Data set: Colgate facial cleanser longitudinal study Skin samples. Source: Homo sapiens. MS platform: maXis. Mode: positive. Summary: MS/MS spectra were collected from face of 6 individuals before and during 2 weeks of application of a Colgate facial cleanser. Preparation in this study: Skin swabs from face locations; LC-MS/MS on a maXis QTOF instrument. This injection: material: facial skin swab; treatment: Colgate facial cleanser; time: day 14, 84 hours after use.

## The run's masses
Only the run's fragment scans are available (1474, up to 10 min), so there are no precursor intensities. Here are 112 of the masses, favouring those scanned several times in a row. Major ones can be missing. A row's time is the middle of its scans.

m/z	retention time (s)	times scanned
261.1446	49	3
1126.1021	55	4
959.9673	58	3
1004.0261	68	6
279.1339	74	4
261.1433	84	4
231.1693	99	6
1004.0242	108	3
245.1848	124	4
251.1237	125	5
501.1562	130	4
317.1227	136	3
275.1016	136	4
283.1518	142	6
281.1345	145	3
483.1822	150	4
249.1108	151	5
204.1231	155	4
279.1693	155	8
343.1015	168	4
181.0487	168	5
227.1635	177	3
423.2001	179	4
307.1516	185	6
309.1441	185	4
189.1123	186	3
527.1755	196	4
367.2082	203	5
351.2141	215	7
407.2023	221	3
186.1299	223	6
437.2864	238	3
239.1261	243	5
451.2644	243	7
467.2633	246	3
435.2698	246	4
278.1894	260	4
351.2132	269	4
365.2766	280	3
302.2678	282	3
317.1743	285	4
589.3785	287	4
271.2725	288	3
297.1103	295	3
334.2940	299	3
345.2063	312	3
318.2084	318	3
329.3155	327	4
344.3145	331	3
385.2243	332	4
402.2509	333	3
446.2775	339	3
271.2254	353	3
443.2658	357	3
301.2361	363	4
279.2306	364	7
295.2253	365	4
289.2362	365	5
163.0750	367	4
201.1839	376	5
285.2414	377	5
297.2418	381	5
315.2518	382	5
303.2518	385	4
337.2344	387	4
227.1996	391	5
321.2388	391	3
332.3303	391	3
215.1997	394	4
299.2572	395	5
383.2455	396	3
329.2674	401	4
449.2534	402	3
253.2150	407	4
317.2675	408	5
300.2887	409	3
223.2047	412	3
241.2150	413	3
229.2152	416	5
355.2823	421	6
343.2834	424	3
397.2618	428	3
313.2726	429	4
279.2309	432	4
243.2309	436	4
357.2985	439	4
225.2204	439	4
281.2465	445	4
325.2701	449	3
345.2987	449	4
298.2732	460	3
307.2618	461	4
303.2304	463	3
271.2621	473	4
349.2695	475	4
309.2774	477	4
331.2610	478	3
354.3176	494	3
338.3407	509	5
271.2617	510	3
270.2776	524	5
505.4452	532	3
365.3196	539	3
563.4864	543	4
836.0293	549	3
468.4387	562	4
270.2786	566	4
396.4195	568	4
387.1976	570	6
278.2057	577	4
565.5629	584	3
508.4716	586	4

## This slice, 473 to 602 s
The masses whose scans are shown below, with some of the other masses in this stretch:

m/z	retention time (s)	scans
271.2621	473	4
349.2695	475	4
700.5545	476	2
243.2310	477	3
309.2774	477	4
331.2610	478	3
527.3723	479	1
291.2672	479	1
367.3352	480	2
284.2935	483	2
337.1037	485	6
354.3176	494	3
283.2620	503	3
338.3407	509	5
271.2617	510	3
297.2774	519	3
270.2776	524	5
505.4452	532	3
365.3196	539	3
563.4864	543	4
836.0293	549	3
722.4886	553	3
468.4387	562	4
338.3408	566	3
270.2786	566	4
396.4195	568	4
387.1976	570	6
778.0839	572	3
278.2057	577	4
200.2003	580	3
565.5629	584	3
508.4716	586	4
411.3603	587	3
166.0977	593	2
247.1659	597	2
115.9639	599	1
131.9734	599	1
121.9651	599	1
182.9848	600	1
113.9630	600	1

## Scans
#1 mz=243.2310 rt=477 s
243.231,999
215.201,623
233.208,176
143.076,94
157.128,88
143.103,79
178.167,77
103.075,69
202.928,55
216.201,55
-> Ion C15H31O2+, likely [M+H]+ of C15H30O2; structure open. A better scan would help confirm this.
Peaks:
- m/z 103.075 C5H11O2+
- m/z 215.201 C13H27O2+
- m/z 243.231 C15H31O2+ precursor
Structure candidates for C15H30O2 [M+H]+, most likely first:
- 0.32 Methyl tetradecanoate, CCCCCCCCCCCCCC(=O)OC
- 0.08 Ethyl tridecanoate, CCCCCCCCCCCCC(=O)OCC
- 0.08 Isoamyl decanoate, CCCCCCCCCC(=O)OCCC(C)C
- 0.05 Pentyl decanoate, CCCCCCCCCC(=O)OCCCCC
- 0.04 nonyl hexanoate, CCCCCCCCCOC(=O)CCCCC
- 0.43 something else

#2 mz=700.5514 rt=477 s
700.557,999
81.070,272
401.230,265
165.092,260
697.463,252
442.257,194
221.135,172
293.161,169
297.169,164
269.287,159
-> Composition C36H78NO11+; not identified further. A better scan would help confirm this.

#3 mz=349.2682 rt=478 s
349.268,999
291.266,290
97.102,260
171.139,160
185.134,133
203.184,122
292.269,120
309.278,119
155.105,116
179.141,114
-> Ion formula probably C20H38NaO3+. Another ion of the same compound would help confirm this.

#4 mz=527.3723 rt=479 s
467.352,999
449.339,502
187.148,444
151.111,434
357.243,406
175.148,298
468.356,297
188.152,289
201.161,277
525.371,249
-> Ion formula probably C33H51O5+.

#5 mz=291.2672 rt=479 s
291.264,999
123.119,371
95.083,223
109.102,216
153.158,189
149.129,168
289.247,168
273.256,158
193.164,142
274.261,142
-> Precursor loses H2O to 273.256. Small ions: 109.102 C8H13+.

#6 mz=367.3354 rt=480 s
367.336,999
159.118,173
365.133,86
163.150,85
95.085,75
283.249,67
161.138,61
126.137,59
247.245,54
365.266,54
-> Composition C27H43+; not identified further. A better scan would help confirm this.

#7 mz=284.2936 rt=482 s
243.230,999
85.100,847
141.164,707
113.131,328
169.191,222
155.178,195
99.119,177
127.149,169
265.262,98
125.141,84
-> Composition C18H38NO+; not identified further. A better scan would help confirm this.
Peaks:
- m/z 85.100 C6H13+
- m/z 113.131 C8H17+
- m/z 127.149 C9H19+
- m/z 141.164 C10H21+
- m/z 155.178 C11H23+

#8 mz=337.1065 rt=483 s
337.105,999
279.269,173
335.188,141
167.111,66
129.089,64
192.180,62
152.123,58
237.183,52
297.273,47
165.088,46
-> Ion formula probably C18H18NaO5+. A better scan would help confirm this.

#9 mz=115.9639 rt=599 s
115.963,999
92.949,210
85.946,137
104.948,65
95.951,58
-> Likely inorganic or metal-containing ion.

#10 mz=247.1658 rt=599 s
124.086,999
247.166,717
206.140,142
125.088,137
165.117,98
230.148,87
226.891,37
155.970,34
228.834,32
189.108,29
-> Composition C12H19N6+; not identified further. A better scan would help confirm this.
Peaks:
- m/z 124.086 C6H10N3+
- m/z 206.140 C10H16N5+
- m/z 247.166 C12H19N6+ precursor

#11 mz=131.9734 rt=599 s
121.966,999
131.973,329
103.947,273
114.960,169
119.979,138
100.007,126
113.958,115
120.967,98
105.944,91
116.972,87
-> Likely iron adduct ion: FeC2H6NO2+. A better scan would help confirm this.

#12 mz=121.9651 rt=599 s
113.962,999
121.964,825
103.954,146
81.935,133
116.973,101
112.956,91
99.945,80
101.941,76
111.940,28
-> Likely inorganic or metal-containing ion.

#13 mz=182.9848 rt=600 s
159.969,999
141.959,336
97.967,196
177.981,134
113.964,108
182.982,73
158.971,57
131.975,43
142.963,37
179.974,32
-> Likely inorganic or metal-containing ion.

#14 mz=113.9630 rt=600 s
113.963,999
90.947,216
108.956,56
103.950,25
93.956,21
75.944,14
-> Likely inorganic or metal-containing ion.

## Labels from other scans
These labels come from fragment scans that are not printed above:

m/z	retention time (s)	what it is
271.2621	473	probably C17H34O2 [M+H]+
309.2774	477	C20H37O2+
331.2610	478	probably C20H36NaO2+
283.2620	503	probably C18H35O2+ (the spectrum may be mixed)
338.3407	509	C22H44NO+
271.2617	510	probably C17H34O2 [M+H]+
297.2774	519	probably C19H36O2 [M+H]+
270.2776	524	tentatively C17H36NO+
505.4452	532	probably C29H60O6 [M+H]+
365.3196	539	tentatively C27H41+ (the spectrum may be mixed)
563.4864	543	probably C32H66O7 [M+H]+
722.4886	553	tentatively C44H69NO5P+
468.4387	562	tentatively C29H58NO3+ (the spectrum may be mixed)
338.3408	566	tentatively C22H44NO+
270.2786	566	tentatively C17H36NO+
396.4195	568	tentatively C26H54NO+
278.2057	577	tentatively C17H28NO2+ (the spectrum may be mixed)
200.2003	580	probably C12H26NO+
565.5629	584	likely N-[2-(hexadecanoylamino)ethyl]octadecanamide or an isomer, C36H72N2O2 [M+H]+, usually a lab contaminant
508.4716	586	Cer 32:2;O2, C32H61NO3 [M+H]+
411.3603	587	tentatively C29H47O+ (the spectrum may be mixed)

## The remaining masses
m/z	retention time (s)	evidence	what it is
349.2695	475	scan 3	tentatively C20H38NaO3+
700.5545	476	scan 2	probably C36H78NO11+
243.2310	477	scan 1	probably C15H30O2 [M+H]+
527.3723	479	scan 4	tentatively C33H51O5+
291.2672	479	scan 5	unknown
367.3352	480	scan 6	probably C27H43+
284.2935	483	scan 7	probably C18H38NO+
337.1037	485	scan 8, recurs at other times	tentatively C18H18NaO5+ (perhaps background, or a peak's tail)
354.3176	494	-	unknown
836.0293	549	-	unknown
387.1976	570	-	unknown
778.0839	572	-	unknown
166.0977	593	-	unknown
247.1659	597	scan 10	probably C12H19N6+
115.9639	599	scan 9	probably an inorganic or metal-containing ion
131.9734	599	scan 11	probably an iron adduct ion
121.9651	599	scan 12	probably an inorganic or metal-containing ion
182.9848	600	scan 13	probably an inorganic or metal-containing ion
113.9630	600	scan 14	probably an inorganic or metal-containing ion